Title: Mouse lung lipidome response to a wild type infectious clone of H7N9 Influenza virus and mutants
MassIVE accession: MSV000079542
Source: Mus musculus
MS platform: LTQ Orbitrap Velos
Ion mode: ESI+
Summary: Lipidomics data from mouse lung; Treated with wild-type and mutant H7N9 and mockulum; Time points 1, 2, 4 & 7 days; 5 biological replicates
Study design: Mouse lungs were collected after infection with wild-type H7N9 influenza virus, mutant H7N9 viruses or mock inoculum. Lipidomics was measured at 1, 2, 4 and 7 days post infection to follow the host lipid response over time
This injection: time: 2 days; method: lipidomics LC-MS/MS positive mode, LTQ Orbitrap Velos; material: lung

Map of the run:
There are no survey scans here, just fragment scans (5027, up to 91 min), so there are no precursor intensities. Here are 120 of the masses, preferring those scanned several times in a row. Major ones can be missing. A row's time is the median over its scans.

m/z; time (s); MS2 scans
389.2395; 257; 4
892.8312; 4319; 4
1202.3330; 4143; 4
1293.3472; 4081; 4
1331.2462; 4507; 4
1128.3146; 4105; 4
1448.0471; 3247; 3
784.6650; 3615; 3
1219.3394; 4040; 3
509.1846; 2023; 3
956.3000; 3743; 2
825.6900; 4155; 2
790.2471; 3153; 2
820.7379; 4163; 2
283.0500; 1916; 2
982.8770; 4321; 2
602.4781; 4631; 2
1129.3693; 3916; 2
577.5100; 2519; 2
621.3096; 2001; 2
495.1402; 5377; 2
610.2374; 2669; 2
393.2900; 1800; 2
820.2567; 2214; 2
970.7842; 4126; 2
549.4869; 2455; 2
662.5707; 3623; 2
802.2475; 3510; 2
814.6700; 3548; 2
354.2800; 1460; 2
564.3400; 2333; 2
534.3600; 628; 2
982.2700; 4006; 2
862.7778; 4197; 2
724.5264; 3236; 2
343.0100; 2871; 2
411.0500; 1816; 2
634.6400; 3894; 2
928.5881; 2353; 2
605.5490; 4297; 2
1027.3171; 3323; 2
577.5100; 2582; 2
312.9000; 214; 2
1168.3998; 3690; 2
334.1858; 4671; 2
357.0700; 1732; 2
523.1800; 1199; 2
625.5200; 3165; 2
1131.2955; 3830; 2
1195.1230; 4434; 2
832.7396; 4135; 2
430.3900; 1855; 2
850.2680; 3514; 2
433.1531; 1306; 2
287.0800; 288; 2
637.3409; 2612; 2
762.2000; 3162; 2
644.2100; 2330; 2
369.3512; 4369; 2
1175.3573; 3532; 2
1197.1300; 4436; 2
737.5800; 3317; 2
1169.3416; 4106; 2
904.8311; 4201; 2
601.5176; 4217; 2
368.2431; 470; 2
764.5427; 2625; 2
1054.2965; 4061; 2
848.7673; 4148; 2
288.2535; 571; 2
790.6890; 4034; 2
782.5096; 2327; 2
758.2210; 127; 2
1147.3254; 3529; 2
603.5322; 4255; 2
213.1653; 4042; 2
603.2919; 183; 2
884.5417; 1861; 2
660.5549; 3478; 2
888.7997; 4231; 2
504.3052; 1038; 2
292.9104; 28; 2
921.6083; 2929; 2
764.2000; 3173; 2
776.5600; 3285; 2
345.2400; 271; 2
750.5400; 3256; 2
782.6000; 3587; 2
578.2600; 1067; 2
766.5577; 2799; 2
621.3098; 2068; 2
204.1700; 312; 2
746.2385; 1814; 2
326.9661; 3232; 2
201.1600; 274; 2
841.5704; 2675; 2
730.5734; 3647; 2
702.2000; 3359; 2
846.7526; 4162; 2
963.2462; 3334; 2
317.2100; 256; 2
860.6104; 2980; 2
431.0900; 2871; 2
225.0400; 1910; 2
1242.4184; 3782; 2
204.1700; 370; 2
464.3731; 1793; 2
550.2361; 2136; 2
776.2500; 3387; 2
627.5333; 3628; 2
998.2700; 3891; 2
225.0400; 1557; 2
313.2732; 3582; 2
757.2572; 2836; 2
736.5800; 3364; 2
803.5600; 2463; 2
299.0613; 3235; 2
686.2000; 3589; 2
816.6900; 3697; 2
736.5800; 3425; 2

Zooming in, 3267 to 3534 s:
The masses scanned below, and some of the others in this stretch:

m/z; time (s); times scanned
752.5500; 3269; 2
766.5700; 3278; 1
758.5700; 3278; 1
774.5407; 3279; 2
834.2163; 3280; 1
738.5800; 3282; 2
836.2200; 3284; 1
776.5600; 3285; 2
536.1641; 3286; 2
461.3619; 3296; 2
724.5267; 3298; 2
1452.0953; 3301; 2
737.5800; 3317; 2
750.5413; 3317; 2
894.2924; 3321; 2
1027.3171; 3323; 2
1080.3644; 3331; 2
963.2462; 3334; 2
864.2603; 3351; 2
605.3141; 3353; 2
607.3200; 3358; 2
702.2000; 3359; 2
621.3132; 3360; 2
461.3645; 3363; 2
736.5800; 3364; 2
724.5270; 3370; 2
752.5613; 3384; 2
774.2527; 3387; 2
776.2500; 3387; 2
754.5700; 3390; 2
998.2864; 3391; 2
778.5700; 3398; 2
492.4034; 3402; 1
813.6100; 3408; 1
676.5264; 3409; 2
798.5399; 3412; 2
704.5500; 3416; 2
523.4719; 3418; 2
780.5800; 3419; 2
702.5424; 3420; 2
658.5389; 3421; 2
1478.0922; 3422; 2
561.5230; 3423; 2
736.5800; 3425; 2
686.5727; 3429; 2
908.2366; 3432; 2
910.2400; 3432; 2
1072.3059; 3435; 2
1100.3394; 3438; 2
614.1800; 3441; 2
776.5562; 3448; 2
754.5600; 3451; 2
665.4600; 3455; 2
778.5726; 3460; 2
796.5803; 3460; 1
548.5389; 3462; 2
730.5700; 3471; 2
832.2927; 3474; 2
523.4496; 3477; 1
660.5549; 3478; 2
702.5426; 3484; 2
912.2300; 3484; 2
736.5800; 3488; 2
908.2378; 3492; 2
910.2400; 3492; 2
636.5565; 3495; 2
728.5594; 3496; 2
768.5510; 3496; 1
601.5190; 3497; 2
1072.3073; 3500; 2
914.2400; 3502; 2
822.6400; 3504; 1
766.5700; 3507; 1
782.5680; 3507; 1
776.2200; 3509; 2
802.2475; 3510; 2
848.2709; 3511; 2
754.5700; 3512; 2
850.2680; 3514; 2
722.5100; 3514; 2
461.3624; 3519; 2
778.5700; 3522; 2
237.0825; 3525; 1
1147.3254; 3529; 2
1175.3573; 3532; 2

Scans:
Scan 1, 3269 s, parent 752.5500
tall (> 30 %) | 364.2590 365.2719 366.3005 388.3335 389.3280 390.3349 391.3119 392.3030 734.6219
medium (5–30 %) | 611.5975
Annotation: Tentative composition C43H77NO7P+. The selected precursor is its M+2 isotope peak.

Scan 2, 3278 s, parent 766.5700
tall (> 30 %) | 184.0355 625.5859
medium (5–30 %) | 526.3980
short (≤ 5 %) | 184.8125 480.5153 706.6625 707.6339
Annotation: Tentative composition C44H81NO7P+. A better scan would help confirm this.

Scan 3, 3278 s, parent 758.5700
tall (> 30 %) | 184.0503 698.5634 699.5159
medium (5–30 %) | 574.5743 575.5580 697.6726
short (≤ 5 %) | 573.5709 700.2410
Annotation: The ion is C42H81NO8P+. A better scan would help confirm this.

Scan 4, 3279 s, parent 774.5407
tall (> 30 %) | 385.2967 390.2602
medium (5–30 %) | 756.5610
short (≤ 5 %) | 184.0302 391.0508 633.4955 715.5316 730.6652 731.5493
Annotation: The ion is C45H77NO7P+. A better scan would help confirm this.

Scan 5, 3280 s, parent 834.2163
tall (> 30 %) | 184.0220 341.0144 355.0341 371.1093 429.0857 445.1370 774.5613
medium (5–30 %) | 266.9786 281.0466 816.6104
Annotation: Likely siloxane background ion. A better scan would help confirm this.

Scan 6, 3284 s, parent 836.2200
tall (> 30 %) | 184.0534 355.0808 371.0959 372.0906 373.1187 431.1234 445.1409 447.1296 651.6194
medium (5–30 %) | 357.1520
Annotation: Likely siloxane background ion. A better scan would help confirm this.

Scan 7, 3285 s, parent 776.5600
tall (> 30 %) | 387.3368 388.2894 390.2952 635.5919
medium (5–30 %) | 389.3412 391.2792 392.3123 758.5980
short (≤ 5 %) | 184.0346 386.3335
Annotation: Tentative composition C45H79NO7P+. A better scan would help confirm this.

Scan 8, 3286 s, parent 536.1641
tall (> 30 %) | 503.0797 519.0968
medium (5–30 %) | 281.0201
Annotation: Likely siloxane background ion. A better scan would help confirm this.

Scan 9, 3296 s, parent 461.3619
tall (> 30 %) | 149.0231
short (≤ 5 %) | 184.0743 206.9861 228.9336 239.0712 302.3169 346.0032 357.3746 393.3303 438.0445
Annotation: Tentative composition C29H49O4+.
Ranked candidates for C29H48O4 [M+H]+: 1-O-decyl 2-O-undecyl benzene-1,2-dicarboxylate, CCCCCCCCCCCOC(=O)c1ccccc1C(=O)OCCCCCCCCCC, p=16% | 1-O-decyl 2-O-(9-methyldecyl) benzene-1,2-dicarboxylate, CCCCCCCCCCOC(=O)c1ccccc1C(=O)OCCCCCCCCC(C)C, p=6% | CCCCCCCCCCCCCCOC(=O)c1ccccc1C(=O)OC(C)CCC(C)C, p=4% | 2-O-(8-methylnonyl) 1-O-undecyl benzene-1,2-dicarboxylate, CCCCCCCCCCCOC(=O)c1ccccc1C(=O)OCCCCCCCC(C)C, p=4% | 1-O-butyl 2-O-heptadecyl benzene-1,2-dicarboxylate, CCCCCCCCCCCCCCCCCOC(=O)c1ccccc1C(=O)OCCCC, p=4% | something else, p=66%
Peak formulas, by exact mass: 149.0231: C8H5O3+

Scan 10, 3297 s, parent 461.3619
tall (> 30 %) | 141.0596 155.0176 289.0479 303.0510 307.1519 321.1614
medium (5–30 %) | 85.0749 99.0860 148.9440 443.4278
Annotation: Tentative composition C29H49O4+. A better scan would help confirm this. Much of the strong signal is not assigned to this ion.

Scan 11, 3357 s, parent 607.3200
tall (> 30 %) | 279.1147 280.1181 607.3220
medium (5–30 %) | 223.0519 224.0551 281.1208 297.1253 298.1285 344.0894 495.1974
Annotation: Tentative composition C33H51O6P2+. The selected precursor is its M+2 isotope peak.

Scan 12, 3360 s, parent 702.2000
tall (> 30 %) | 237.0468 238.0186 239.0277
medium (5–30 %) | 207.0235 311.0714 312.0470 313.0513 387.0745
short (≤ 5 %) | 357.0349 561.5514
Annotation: Ion C31H36ClF3N3O10+; neutral C31H35ClF3N3O10, RDBE 14; structure open.

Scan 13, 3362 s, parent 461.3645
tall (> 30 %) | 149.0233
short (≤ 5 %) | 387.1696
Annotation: Formula candidates: C26H53O4S+ 0.12.

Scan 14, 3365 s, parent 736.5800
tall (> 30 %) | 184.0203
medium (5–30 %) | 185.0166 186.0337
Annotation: Tentative composition C40H83NO8P+. A better scan would help confirm this.

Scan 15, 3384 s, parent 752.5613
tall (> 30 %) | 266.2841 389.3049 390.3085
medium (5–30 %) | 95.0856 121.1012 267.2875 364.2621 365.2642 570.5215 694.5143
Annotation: By mass alone: 121.1012 C9H13+, 95.0856 C7H11+.

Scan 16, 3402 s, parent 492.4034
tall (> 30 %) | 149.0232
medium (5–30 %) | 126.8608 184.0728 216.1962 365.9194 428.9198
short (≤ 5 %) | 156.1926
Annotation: Tentative composition C30H54NO4+.
Peak formulas, by exact mass: 149.0232: C8H5O3+ | 216.1962: C12H26NO2+

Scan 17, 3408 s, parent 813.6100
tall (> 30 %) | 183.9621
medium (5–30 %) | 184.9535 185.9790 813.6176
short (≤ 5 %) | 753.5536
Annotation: Tentative composition C45H86N2O8P+.

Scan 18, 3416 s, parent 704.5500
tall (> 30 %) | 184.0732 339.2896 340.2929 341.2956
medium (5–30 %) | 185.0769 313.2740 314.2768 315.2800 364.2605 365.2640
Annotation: Tentatively the lipid PE O-34:2 (C39H76NO7P, [M+H]+). The selected precursor is its M+2 isotope peak.

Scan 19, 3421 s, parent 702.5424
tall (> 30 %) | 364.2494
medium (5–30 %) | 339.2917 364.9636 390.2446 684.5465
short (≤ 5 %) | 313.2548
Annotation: Tentative composition C39H77NO7P+.
Peak formulas, by exact mass: 339.2917: C24H37N+• | 364.2494: C21H34NO4+

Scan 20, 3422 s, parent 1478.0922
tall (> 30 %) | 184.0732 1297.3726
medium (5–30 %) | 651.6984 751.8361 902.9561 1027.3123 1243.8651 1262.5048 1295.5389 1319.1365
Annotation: Probably PE O-36:3, C41H78NO7P, as [2M+Na]+. Another ion of the same compound would help confirm this.

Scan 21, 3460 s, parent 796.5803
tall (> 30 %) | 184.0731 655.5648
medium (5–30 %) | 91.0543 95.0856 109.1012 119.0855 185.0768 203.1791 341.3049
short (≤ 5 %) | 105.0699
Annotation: The ion is C45H83NO8P+.
Peak formulas, by exact mass: 91.0543: C7H7+ | 95.0856: C7H11+ | 105.0699: C8H9+ | 109.1012: C8H13+ | 119.0855: C9H11+ | 184.0731: C5H15NO4P+ | 203.1791: C15H23+ | 341.3049: C21H41O3+ | 655.5648: C43H75O4+

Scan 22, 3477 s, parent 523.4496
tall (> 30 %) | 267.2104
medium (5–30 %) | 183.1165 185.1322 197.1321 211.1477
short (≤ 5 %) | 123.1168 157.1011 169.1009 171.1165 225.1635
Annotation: The ion is C36H59O2+.
Peak formulas, by exact mass: 123.1168: C9H15+ | 171.1165: C13H15+ | 183.1165: C14H15+ | 185.1322: C14H17+ | 197.1321: C15H17+ | 211.1477: C16H19+ | 267.2104: C20H27+

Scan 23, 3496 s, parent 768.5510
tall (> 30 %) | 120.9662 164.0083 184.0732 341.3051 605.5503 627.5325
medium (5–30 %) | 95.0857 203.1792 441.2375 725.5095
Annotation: The ion is C41H80NNaO8P+.
Peak formulas, by exact mass: 95.0857: C7H11+ | 164.0083: C2H8NNaO4P+ | 203.1792: C15H23+ | 341.3051: C21H41O3+ | 441.2375: C21H39NaO6P+ | 627.5325: C39H72NaO4+ | 725.5095: C39H75NaO8P+ (C2H5N lost)

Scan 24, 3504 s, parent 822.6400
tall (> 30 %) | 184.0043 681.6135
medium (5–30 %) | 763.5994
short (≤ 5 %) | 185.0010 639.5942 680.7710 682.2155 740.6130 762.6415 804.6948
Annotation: Tentative composition C48H89NO7P+.

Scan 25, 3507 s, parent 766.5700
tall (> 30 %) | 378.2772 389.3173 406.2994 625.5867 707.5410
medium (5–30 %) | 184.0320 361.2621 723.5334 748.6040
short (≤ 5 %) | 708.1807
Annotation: Tentative composition C44H81NO7P+.
Peak formulas, by exact mass: 378.2772: C19H41NO4P+ | 389.3173: C22H46O3P+ | 723.5334: C42H76O7P+ (C2H5N lost)

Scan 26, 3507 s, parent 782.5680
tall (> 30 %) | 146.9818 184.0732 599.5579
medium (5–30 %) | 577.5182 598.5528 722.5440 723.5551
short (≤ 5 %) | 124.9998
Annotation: Tentatively the lipid PC 36:4 (C44H80NO8P, [M+H]+). A better scan would help confirm this.
Peak formulas, by exact mass: 184.0732: C5H15NO4P+ | 577.5182: C37H69O4+ | 723.5551: C42H78NO6P+•

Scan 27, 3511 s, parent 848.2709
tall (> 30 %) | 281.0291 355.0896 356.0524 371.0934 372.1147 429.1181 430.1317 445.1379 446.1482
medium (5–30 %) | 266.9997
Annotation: Likely siloxane background ion. A better scan would help confirm this.

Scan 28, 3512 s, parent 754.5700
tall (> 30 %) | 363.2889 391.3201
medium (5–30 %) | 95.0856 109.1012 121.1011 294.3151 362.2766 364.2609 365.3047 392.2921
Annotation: Lipid PE O-38:4 (C43H80NO7P, [M+H]+); chains and positions are not fixed.
Peak formulas, by exact mass: 95.0856: C7H11+ | 109.1012: C8H13+ | 121.1011: C9H13+ | 294.3151: C20H40N+ | 363.2889: C23H39O3+ | 364.2609: C18H39NO4P+ | 365.3047: C23H41O3+ | 391.3201: C25H43O3+ | 392.2921: C20H43NO4P+

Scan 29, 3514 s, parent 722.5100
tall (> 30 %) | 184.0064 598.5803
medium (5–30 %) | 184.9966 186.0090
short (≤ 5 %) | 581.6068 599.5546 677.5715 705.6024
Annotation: The ion is C41H73NO7P+. A better scan would help confirm this.

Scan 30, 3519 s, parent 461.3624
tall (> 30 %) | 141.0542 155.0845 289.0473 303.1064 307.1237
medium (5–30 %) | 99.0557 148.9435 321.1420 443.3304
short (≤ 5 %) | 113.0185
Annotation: The ion is C29H49O4+. A better scan would help confirm this. Much of the strong signal is not assigned to this ion.

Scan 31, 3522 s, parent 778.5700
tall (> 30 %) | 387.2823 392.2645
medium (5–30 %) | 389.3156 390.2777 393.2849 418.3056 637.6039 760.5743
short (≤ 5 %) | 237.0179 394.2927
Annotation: Tentative composition C45H81NO7P+. A better scan would help confirm this.

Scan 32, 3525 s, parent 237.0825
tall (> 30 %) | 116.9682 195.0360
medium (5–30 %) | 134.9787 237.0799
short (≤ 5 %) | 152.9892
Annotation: Likely inorganic or metal-containing ion.

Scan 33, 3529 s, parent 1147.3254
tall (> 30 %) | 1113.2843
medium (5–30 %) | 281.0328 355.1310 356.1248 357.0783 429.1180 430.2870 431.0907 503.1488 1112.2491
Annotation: Tentative composition C54H60NaO26+.
Peak formulas, by exact mass: 355.1310: C22H20NaO3+ | 356.1248: C20H20O6+• | 357.0783: C13H18NaO10+ | 429.1180: C22H21O9+ | 430.2870: C30H38O2+•

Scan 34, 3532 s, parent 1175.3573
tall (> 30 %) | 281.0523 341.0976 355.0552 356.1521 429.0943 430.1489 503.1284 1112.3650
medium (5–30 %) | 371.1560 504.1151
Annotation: Tentative composition C56H64NaO26+.
Peak formulas, by exact mass: 371.1560: C14H27O11+ | 429.0943: C23H18NaO7+ | 430.1489: C19H26O11+• | 503.1284: C35H19O4+

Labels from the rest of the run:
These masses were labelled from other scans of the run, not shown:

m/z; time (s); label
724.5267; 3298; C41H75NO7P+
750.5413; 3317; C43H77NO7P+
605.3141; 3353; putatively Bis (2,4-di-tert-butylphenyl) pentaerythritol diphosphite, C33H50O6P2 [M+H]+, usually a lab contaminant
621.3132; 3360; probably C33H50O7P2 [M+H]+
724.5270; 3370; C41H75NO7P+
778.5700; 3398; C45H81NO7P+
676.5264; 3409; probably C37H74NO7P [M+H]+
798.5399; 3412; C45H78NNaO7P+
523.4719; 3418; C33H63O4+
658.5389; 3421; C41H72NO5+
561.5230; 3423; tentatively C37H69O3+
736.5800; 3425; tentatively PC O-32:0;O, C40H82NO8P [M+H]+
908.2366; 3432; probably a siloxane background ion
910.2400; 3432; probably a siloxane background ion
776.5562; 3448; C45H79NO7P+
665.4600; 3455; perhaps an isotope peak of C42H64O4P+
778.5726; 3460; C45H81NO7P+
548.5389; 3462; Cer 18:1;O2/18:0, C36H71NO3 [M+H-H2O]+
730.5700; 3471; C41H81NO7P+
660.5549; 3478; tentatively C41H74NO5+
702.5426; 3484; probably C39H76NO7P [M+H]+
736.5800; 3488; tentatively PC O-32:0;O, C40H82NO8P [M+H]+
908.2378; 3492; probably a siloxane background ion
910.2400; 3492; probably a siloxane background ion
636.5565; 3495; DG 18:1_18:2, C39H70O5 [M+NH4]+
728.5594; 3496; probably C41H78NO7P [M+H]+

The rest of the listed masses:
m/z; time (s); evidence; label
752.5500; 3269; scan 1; perhaps an isotope peak of C43H77NO7P+
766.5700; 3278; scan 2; tentatively C44H81NO7P+
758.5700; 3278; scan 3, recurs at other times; probably C42H81NO8P+ (perhaps background, or a peak's tail)
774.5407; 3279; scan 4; probably C45H77NO7P+
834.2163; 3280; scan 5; probably a siloxane background ion
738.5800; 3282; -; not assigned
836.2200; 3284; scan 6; probably a siloxane background ion
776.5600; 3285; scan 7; tentatively C45H79NO7P+
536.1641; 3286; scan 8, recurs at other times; probably a siloxane background ion (perhaps background, or a peak's tail)
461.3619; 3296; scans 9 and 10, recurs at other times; tentatively C29H49O4+ (perhaps background, or a peak's tail)
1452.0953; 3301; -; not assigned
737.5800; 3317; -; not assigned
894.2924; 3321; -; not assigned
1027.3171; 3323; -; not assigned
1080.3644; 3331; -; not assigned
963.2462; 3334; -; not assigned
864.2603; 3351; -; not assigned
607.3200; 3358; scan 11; perhaps an isotope peak of C33H51O6P2+
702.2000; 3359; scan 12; C31H36ClF3N3O10+
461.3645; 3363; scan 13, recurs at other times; not assigned (perhaps background, or a peak's tail)
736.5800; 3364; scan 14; tentatively C40H83NO8P+
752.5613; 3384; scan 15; not assigned
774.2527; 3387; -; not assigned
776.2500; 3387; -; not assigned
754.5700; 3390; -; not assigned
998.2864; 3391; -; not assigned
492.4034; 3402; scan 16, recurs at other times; tentatively C30H54NO4+ (perhaps background, or a peak's tail)
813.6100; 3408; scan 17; tentatively C45H86N2O8P+
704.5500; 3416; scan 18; perhaps an isotope peak of C39H77NO7P+
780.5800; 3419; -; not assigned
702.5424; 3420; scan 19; tentatively C39H77NO7P+
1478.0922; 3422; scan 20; likely PE O-36:3, C41H78NO7P [2M+Na]+
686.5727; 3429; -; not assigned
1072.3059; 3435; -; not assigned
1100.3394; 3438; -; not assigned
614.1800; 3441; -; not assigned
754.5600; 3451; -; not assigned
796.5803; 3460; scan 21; C45H83NO8P+
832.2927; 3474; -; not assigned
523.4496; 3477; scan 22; C36H59O2+
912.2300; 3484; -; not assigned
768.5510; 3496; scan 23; C41H80NNaO8P+
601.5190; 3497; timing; probably [M+H-H2O]+ of the molecule that gives 636.5565 (DG 18:1_18:2)
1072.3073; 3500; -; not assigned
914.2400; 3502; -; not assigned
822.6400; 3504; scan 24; tentatively C48H89NO7P+
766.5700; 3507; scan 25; tentatively C44H81NO7P+
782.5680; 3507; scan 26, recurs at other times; tentatively PC 36:4, C44H80NO8P [M+H]+ (perhaps background, or a peak's tail)
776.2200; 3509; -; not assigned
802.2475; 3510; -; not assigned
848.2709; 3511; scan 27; probably a siloxane background ion
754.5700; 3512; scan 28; PE O-38:4, C43H80NO7P [M+H]+
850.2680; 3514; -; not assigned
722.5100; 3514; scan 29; probably C41H73NO7P+
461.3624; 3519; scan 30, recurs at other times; probably C29H49O4+ (the spectrum may be mixed) (perhaps background, or a peak's tail)
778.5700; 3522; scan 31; tentatively C45H81NO7P+
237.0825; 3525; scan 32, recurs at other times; probably an inorganic or metal-containing ion (perhaps background, or a peak's tail)
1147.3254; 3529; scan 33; tentatively C54H60NaO26+
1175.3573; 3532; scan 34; tentatively C56H64NaO26+

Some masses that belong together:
- At 3495 s, 2 masses probably come from one molecule, DG 18:1_18:2 (C39H70O5): 636.5565 [M+NH4]+ and 601.5190 [M+H-H2O]+.